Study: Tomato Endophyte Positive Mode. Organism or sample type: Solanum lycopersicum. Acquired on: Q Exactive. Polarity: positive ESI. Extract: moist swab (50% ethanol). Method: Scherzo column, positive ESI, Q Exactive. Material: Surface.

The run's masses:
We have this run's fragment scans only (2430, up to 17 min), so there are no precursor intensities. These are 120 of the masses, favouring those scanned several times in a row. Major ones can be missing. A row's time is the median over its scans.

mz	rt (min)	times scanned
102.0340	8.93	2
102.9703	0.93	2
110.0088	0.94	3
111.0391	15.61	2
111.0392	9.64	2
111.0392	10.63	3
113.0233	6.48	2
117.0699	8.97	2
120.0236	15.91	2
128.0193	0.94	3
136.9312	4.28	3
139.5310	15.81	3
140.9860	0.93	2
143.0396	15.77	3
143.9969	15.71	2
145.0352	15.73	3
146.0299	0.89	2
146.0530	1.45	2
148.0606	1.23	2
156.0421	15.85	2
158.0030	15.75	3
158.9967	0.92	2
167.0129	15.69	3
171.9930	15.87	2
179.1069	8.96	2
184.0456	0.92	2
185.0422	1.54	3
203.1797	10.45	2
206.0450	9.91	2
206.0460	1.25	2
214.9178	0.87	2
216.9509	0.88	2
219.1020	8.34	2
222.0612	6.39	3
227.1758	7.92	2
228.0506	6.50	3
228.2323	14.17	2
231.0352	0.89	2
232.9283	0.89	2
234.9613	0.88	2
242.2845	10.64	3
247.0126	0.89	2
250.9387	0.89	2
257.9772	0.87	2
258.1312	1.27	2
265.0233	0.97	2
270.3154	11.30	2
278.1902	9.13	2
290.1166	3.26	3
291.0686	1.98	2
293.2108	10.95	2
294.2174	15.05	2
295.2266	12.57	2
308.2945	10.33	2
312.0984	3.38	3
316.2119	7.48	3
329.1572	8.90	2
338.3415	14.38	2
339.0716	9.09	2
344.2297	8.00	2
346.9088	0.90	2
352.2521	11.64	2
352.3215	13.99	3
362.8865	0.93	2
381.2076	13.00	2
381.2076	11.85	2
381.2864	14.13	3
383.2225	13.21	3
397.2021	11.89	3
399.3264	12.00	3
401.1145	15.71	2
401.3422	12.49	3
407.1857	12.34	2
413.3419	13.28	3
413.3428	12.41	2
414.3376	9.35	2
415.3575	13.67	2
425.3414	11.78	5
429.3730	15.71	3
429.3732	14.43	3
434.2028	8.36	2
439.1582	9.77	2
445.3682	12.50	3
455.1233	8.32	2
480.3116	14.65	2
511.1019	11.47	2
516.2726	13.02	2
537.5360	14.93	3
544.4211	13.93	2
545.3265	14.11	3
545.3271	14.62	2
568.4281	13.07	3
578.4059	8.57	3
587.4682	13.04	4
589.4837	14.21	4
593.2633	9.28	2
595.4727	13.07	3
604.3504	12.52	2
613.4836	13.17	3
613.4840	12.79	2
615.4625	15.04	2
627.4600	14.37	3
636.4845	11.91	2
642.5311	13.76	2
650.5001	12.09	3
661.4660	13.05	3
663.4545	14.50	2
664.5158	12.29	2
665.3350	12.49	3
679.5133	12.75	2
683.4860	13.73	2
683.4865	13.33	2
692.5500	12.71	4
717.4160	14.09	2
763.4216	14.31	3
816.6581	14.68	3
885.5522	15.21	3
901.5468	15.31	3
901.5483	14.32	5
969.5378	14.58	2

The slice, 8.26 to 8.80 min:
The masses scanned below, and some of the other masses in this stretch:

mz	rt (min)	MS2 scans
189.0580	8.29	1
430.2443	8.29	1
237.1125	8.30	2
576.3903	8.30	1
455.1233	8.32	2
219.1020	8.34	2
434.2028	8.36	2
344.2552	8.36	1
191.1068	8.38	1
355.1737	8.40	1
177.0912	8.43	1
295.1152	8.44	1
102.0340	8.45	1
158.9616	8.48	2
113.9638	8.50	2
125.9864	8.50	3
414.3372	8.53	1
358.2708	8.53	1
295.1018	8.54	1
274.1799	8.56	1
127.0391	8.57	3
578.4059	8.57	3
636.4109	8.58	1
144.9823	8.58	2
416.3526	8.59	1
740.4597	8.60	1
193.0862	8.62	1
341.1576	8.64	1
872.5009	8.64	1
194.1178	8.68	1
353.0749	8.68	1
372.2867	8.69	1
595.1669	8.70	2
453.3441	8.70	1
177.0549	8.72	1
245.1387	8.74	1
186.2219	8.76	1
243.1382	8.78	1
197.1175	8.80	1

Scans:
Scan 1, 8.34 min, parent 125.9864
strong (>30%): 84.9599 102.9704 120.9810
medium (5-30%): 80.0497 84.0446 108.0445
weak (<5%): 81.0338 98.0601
Reads as calcium adduct ion (CaC3H4NO2+).

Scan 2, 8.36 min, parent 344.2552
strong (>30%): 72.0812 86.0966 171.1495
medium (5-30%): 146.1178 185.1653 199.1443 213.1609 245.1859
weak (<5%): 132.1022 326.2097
Likely formula C17H33N3O4 ([M+H]+, ion C17H34N3O4+). Likely class: Polypeptides.
Fragment ions: 72.0812: C4H10N+; 86.0966: C5H12N+; 146.1178: C7H16NO2+; 171.1495: C9H19N2O+; 185.1653: C10H21N2O+; 199.1443: C10H19N2O2+; 213.1609: C11H21N2O2+; 245.1859: C12H25N2O3+ (C5H9NO lost)
Ranked candidates for C17H33N3O4 [M+H]+: CCC(C)C(NC(=O)C(NC(=O)C(N)C(C)C)C(C)C)C(=O)OC (in silico), p=10%; none of these, p=90%

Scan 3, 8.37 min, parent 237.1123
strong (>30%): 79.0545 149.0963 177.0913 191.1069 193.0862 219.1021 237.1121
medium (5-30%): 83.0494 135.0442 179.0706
The ion is C13H17O4+.
Fragment ions: 79.0545: C6H7+; 83.0494: C5H7O+; 135.0442: C8H7O2+; 149.0963: C10H13O+ (C3H4O3 lost); 177.0913: C11H13O2+ (C2H4O2 lost); 179.0706: C10H11O3+ (C3H6O lost); 191.1069: C12H15O2+ (CH2O2 lost); 193.0862: C11H13O3+ (C2H4O lost); 219.1021: C13H15O3+ (H2O lost); 237.1121: precursor

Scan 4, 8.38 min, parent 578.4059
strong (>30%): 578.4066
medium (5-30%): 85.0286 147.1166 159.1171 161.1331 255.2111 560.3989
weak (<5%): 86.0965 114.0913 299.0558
Tentatively CC1CCC2(NC1)OC1CC3C4CCC5CC(OC6OC(CO)C(O)C(O)C6O)CCC5(C)C4CCC3(C)C1C2C or a related isomer (C33H55NO7, [M+H]+). Likely class: Steroids and steroid derivatives.
Fragment ions: 85.0286: C4H5O2+; 86.0965: C5H12N+; 114.0913: C6H12NO+; 147.1166: C11H15+; 159.1171: C12H15+; 161.1331: C12H17+; 255.2111: C19H27+; 578.4066: precursor

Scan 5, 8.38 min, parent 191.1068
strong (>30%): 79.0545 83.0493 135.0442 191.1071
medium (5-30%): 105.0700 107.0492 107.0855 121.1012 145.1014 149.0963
The ion is C12H15O2+.
Fragment ions: 79.0545: C6H7+; 83.0493: C5H7O+; 105.0700: C8H9+ (C4H6O2 lost); 107.0492: C7H7O+ (C5H8O lost); 107.0855: C8H11+ (C4H4O2 lost); 121.1012: C9H13+ (C3H2O2 lost); 135.0442: C8H7O2+ (C4H8 lost); 145.1014: C11H13+ (CH2O2 lost); 149.0963: C10H13O+ (C2H2O lost); 191.1071: precursor

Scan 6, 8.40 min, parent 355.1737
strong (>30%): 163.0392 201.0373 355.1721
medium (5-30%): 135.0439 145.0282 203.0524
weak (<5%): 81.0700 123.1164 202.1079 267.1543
Likely formula C16H28O7 ([M+Na]+, ion C16H28NaO7+). This scan alone may not settle the call.
Fragment ions: 135.0439: C8H7O2+; 145.0282: C9H5O2+; 163.0392: C9H7O3+; 201.0373: C6H10NaO6+; 203.0524: C6H12NaO6+; 355.1721: precursor

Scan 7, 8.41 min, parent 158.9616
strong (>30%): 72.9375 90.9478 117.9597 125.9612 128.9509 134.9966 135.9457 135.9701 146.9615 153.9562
Reads as salt cluster ion.

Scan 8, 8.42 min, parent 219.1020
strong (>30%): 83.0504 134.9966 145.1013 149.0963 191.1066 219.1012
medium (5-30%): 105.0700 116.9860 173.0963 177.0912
The ion is C13H15O3+.
Fragment ions: 105.0700: C8H9+; 145.1013: C11H13+ (C2H2O3 lost); 149.0963: C10H13O+ (C3H2O2 lost); 173.0963: C12H13O+ (CH2O2 lost); 177.0912: C11H13O2+ (C2H2O lost); 191.1066: C12H15O2+ (CO lost); 219.1012: precursor
Ranked candidates for C13H16O4 [M+H-H2O]+: CC1(C)CC(=O)C2=C(C1)OC1(C)OC(=O)CC21, p=7%; CC1(C)CC(=O)C2=C(C1)OC1OC(=O)CC21C, p=7%; Waol A FD-211, CC=CC1OC2C(=CC1O)C(=O)OC2C=CC, p=3%; none of these, p=83%

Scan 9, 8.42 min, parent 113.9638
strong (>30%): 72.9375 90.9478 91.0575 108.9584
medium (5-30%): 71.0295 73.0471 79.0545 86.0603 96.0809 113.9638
Reads as iron adduct ion (FeC2H4NO+).

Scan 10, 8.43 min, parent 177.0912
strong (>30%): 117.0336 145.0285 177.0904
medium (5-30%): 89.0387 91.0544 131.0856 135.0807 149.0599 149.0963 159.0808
The ion is C11H13O2+.
Fragment ions: 89.0387: C7H5+ (C4H8O2 lost); 91.0544: C7H7+ (C4H6O2 lost); 117.0336: C8H5O+ (C3H8O lost); 131.0856: C10H11+ (CH2O2 lost); 135.0807: C9H11O+ (C2H2O lost); 149.0599: C9H9O2+ (C2H4 lost); 149.0963: C10H13O+ (CO lost); 159.0808: C11H11O+ (H2O lost); 177.0904: precursor

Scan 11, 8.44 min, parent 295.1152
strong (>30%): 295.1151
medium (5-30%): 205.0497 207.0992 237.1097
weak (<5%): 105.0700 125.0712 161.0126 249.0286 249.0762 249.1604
Ion formula probably C13H20NaO6+.
Fragment ions: 105.0700: C8H9+; 207.0992: C10H16NaO3+ (C3H4O3 lost); 237.1097: C11H18NaO4+ (C2H2O2 lost); 295.1151: precursor

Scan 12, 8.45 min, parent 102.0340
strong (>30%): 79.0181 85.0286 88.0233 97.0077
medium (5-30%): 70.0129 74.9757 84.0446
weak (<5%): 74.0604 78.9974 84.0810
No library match. No confident formula.

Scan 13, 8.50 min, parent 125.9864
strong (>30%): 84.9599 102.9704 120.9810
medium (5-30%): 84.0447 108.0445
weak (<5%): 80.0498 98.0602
Reads as calcium adduct ion (CaC3H4NO2+).

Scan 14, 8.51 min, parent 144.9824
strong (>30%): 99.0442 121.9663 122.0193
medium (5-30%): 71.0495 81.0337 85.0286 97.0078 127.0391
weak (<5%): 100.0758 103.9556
Reads as inorganic or metal-containing ion. This scan alone may not settle the call.

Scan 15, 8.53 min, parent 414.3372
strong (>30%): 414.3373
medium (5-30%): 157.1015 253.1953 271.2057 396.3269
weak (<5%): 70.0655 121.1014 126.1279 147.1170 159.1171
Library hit: Solasodine; C27H43NO2; [M+H]+; CC1CCC2(NC1)OC1CC3C4CC=C5CC(O)CCC5(C)C4CCC3(C)C1C2C. Isomers are not excluded. Compound class: Lipids and lipid-like molecules / Steroids and steroid derivatives.
Fragment ions: 70.0655: C4H8N+; 121.1014: C9H13+; 126.1279: C8H16N+; 147.1170: C11H15+; 157.1015: C12H13+; 159.1171: C12H15+; 253.1953: C19H25+; 271.2057: C19H27O+; 396.3269: C27H42NO+ (H2O lost); 414.3373: precursor

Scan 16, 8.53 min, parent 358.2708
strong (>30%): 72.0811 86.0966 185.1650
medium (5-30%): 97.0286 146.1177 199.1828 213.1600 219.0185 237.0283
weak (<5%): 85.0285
Likely formula C18H35N3O4 ([M+H]+, ion C18H36N3O4+). Likely class: Polypeptides.
Fragment ions: 72.0811: C4H10N+; 85.0285: C4H5O2+; 86.0966: C5H12N+; 97.0286: C5H5O2+; 146.1177: C7H16NO2+; 185.1650: C10H21N2O+; 213.1600: C11H21N2O2+

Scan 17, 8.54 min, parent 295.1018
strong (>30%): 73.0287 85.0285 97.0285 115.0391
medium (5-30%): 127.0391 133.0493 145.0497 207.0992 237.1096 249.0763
Ion formula probably C11H19O9+.
Fragment ions: 73.0287: C3H5O2+; 85.0285: C4H5O2+; 97.0285: C5H5O2+; 115.0391: C5H7O3+; 127.0391: C6H7O3+; 133.0493: C5H9O4+; 145.0497: C6H9O4+

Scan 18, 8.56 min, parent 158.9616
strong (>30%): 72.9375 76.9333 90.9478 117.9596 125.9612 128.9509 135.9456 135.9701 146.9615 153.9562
Reads as salt cluster ion.

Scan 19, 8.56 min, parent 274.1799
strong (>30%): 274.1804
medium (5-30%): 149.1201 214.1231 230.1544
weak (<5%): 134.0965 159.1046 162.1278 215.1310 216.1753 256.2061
The ion is C17H24NO2+.
Fragment ions: 134.0965: C9H12N+; 149.1201: C10H15N+•; 162.1278: C11H16N+; 214.1231: C14H16NO+ (C3H8O lost); 215.1310: C14H17NO+•; 216.1753: C15H22N+ (C2H2O2 lost); 230.1544: C15H20NO+ (C2H4O lost); 274.1804: precursor

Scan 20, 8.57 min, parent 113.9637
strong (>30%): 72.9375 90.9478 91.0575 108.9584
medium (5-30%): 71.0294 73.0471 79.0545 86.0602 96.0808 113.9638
Reads as iron adduct ion (FeC2H4NO+).

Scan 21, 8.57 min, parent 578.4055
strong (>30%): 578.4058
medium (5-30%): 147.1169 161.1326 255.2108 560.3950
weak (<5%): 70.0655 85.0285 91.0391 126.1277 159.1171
The ion is C33H56NO7+. Likely class: Steroids and steroid derivatives.
Fragment ions: 70.0655: C4H8N+; 85.0285: C4H5O2+; 91.0391: C3H7O3+; 126.1277: C8H16N+; 147.1169: C11H15+; 159.1171: C12H15+; 161.1326: C12H17+; 255.2108: C19H27+; 560.3950: C33H54NO6+ (H2O lost); 578.4058: precursor

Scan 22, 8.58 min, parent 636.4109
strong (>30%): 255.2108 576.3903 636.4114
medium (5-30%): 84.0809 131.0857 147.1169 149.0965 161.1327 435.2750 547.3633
Likely formula C35H57NO9 ([M+H]+, ion C35H58NO9+). Likely class: Steroids and steroid derivatives.
Fragment ions: 84.0809: C5H10N+; 131.0857: C10H11+; 147.1169: C11H15+; 149.0965: C10H13O+; 161.1327: C12H17+; 255.2108: C19H27+; 435.2750: C25H39O6+; 547.3633: C32H51O7+ (C3H7NO2 lost); 576.3903: C33H54NO7+ (C2H4O2 lost); 636.4114: precursor
Ranked candidates for C35H57NO9 [M+H]+: CC(=O)OC1CC(C)CNC12OC1CC3C4CCC5CC(OC6OC(CO)C(O)C(O)C6O)CCC5(C)C4CCC3(C)C1C2C (in silico), p=18%; none of these, p=82%

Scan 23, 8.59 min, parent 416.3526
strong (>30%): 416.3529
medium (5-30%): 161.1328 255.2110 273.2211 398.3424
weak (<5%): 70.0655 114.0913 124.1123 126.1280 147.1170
Level 2: Tomatidine | C27H45NO2 | [M+H]+ | CC1C2C(CC3C4CCC5CC(O)CCC5(C)C4CCC32C)OC12CCC(C)CN2. Compound class: Lipids and lipid-like molecules > Steroids and steroid derivatives.
Fragment ions: 70.0655: C4H8N+; 114.0913: C6H12NO+; 124.1123: C8H14N+; 126.1280: C8H16N+; 147.1170: C11H15+; 161.1328: C12H17+; 255.2110: C19H27+; 273.2211: C19H29O+; 398.3424: C27H44NO+ (H2O lost); 416.3529: precursor

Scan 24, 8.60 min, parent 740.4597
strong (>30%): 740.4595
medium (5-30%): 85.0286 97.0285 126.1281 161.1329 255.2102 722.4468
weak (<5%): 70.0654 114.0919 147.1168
Likely formula C39H65NO12 ([M+H]+, ion C39H66NO12+). Likely class: Steroids and steroid derivatives.
Fragment ions: 70.0654: C4H8N+; 85.0286: C4H5O2+; 97.0285: C5H5O2+; 114.0919: C6H12NO+; 126.1281: C8H16N+; 147.1168: C11H15+; 161.1329: C12H17+; 255.2102: C19H27+; 722.4468: C39H64NO11+ (H2O lost); 740.4595: precursor

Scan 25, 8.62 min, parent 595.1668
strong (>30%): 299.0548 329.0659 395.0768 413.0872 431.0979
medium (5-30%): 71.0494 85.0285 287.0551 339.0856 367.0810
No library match. No confident formula. Small ions: 85.0285 C4H5O2+, 71.0494 C4H7O+.

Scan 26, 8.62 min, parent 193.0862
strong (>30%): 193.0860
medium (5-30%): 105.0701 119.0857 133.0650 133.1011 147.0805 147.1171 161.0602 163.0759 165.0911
The ion is C11H13O3+.
Fragment ions: 105.0701: C8H9+ (C3H4O3 lost); 119.0857: C9H11+ (C2H2O3 lost); 133.0650: C9H9O+ (C2H4O2 lost); 147.0805: C10H11O+ (CH2O2 lost); 161.0602: C10H9O2+ (CH4O lost); 163.0759: C10H11O2+ (CH2O lost); 165.0911: C10H13O2+ (CO lost); 193.0860: precursor

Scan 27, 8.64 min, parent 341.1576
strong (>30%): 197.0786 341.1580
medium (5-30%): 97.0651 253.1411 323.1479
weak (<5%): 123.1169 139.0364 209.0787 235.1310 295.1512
Ion formula probably C15H26NaO7+.
Fragment ions: 97.0651: C6H9O+; 123.1169: C9H15+; 139.0364: C5H8NaO3+; 197.0786: C8H14NaO4+; 209.0787: C9H14NaO4+; 235.1310: C12H20NaO3+; 253.1411: C12H22NaO4+ (C3H4O3 lost); 295.1512: C14H24NaO5+ (CH2O2 lost); 323.1479: C15H24NaO6+ (H2O lost); 341.1580: precursor

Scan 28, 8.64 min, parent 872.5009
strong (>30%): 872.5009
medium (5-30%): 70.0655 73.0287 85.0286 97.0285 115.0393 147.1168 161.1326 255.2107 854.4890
Likely formula C44H73NO16 ([M+H]+, ion C44H74NO16+). Likely class: Steroids and steroid derivatives.
Fragment ions: 70.0655: C4H8N+; 73.0287: C3H5O2+; 85.0286: C4H5O2+; 97.0285: C5H5O2+; 115.0393: C5H7O3+; 147.1168: C11H15+; 161.1326: C12H17+; 255.2107: C19H27+; 854.4890: C44H72NO15+ (H2O lost); 872.5009: precursor
Ranked candidates for C44H73NO16 [M+H]+: CC1CCC2(NC1)OC1CC3C4CCC5CC(OC6OC(CO)C(OC7OC(CO)C(O)C(OC8OCC(O)C(O)C8O)C7O)C(O)C6O)CCC5(C)C4CCC3(C)C1C2C, p=9%; CC1CCC2(NC1)OC1CC3C4CCC5CC(OC6OC(CO)C(OC7OC(CO)C(O)C(O)C7OC7OCC(O)C(O)C7O)C(O)C6O)CCC5(C)C4CCC3(C)C1C2C, p=5%; CC1CCC2(NC1)OC1CC3C4CCC5CC(OC6OC(CO)C(O)C(OC7OCC(O)C(O)C7O)C6OC6OC(CO)C(O)C(O)C6O)CCC5(C)C4CCC3(C)C1C2C (in silico), p=3%; none of these, p=83%

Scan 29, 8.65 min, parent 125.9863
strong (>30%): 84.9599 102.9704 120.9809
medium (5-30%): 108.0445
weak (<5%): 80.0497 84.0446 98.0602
Reads as calcium adduct ion (CaC3H4NO2+).

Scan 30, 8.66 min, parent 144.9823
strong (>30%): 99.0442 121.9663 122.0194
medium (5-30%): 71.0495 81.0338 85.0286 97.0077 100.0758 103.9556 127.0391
Reads as inorganic or metal-containing ion. This scan alone may not settle the call.

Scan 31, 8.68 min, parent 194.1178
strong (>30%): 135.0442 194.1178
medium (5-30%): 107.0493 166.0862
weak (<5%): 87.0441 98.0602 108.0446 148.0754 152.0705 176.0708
The ion is C11H16NO2+.
Fragment ions: 107.0493: C7H7O+ (C4H9NO lost); 135.0442: C8H7O2+ (C3H9N lost); 148.0754: C9H10NO+ (C2H6O lost); 166.0862: C9H12NO2+ (C2H4 lost); 194.1178: precursor

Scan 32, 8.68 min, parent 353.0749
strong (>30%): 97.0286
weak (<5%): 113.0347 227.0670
[M+NH4]+ of C11H14NO9P; probably nicotinate mononucleotide, O=C([O-])c1ccc[n+](C2OC(COP(=O)(O)O)C(O)C2O)c1 or a near isomer.
Fragment ions: 97.0286: C5H5O2+
Ranked candidates: nicotinate mononucleotide, O=C([O-])c1ccc[n+](C2OC(COP(=O)(O)O)C(O)C2O)c1 as [M+NH4]+, p=32%; CCOP(=O)(O)OC1C(CO)OC(n2ccc(=O)[nH]c2=O)C1O as [M+H]+, p=3%; none of these, p=65%

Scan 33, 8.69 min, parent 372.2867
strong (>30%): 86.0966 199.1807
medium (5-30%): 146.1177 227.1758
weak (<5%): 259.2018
Likely formula C19H37N3O4 ([M+H]+, ion C19H38N3O4+).
Fragment ions: 86.0966: C5H12N+; 146.1177: C7H16NO2+; 199.1807: C11H23N2O+; 227.1758: C12H23N2O2+

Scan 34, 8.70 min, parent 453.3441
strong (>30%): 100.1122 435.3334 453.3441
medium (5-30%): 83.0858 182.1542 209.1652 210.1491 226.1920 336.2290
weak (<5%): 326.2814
The ion is C24H45N4O4+. Likely class: Lactams.
Fragment ions: 83.0858: C6H11+; 100.1122: C6H14N+; 182.1542: C11H20NO+; 209.1652: C12H21N2O+; 210.1491: C12H20NO2+; 226.1920: C12H24N3O+; 326.2814: C18H36N3O2+; 336.2290: C18H30N3O3+; 435.3334: C24H43N4O3+ (H2O lost); 453.3441: precursor

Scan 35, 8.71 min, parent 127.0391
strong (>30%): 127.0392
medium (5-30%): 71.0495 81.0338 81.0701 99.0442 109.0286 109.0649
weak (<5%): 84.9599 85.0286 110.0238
The ion is C6H7O3+.
Fragment ions: 71.0495: C4H7O+ (C2O2 lost); 81.0338: C5H5O+ (CH2O2 lost); 85.0286: C4H5O2+ (C2H2O lost); 99.0442: C5H7O2+ (CO lost); 109.0286: C6H5O2+ (H2O lost); 127.0392: precursor

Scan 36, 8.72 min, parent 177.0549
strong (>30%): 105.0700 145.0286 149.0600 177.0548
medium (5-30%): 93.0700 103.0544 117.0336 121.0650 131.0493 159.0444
Likely formula C10H8O3 ([M+H]+, ion C10H9O3+).
Fragment ions: 93.0700: C7H9+ (C3O3 lost); 103.0544: C8H7+ (C2H2O3 lost); 105.0700: C8H9+ (C2O3 lost); 117.0336: C8H5O+ (C2H4O2 lost); 121.0650: C8H9O+ (C2O2 lost); 131.0493: C9H7O+ (CH2O2 lost); 145.0286: C9H5O2+ (CH4O lost); 149.0600: C9H9O2+ (CO lost); 159.0444: C10H7O2+ (H2O lost); 177.0548: precursor

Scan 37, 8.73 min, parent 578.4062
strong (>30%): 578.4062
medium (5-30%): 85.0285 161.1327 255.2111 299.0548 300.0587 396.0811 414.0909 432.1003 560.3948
Ion formula probably C33H56NO7+.

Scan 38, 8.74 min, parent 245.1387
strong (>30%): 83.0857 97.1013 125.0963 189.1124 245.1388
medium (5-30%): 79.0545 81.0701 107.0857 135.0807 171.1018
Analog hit: Diethyl 2-methyl-3-oxosuccinate | CCOC(=O)C(=O)C(C)C(=O)OCC | [M+H]+ | delta +42.0470 | +C3H6. Ion C12H21O5+, neutral C12H20O5. Treat the relationship as a lead only.
Fragment ions: 79.0545: C6H7+; 81.0701: C6H9+; 83.0857: C6H11+; 97.1013: C7H13+; 107.0857: C8H11+; 125.0963: C8H13O+; 135.0807: C9H11O+; 171.1018: C9H15O3+ (C3H6O2 lost); 189.1124: C9H17O4+ (C3H4O lost); 245.1388: precursor

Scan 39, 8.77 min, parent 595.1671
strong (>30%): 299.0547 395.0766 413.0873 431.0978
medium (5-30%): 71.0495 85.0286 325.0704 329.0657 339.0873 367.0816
The ion is C27H31O15+.
Fragment ions: 71.0495: C4H7O+; 85.0286: C4H5O2+; 299.0547: C16H11O6+; 325.0704: C18H13O6+; 329.0657: C17H13O7+; 339.0873: C19H15O6+; 367.0816: C20H15O7+; 413.0873: C21H17O9+; 431.0978: C21H19O10+

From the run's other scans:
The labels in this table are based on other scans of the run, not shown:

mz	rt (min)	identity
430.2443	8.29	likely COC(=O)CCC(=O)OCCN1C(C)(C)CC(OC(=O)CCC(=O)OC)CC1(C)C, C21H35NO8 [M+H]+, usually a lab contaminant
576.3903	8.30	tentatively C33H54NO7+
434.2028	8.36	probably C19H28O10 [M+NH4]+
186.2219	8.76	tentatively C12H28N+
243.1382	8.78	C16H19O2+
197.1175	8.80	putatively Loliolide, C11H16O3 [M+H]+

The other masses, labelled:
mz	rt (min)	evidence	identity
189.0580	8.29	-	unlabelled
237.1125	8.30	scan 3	C13H17O4+
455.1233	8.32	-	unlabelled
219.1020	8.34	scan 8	C13H15O3+
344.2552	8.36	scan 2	probably C17H33N3O4 [M+H]+
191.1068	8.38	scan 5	C12H15O2+
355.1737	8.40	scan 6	probably C16H28O7 [M+Na]+
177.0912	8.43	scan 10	C11H13O2+
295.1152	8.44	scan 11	tentatively C13H20NaO6+
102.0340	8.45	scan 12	unlabelled
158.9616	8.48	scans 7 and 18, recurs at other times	probably a salt cluster ion (perhaps background, or a peak's tail)
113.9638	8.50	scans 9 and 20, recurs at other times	probably an iron adduct ion (perhaps background, or a peak's tail)
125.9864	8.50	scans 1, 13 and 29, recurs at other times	probably a calcium adduct ion (perhaps background, or a peak's tail)
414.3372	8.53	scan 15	putatively Solasodine, C27H43NO2 [M+H]+
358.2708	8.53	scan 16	probably C18H35N3O4 [M+H]+
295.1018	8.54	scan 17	tentatively C11H19O9+
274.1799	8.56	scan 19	C17H24NO2+
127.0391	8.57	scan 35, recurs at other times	C6H7O3+ (perhaps background, or a peak's tail)
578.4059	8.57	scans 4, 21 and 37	tentatively CC1CCC2(NC1)OC1CC3C4CCC5CC(OC6OC(CO)C(O)C(O)C6O)CCC5(C)C4CCC3(C)C1C2C or an isomer, C33H55NO7 [M+H]+
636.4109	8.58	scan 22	probably C35H57NO9 [M+H]+
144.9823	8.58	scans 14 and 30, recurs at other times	probably an inorganic or metal-containing ion (perhaps background, or a peak's tail)
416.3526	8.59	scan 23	putatively Tomatidine, C27H45NO2 [M+H]+
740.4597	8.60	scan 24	probably C39H65NO12 [M+H]+
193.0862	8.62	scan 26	C11H13O3+
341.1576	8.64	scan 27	tentatively C15H26NaO7+
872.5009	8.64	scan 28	probably C44H73NO16 [M+H]+
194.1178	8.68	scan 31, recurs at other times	C11H16NO2+ (perhaps background, or a peak's tail)
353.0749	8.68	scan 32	likely nicotinate mononucleotide or an isomer, C11H14NO9P [M+NH4]+
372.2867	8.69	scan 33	probably C19H37N3O4 [M+H]+
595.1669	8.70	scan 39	C27H31O15+
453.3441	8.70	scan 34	C24H45N4O4+
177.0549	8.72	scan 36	probably C10H8O3 [M+H]+
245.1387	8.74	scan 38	probably C12H20O5 [M+H]+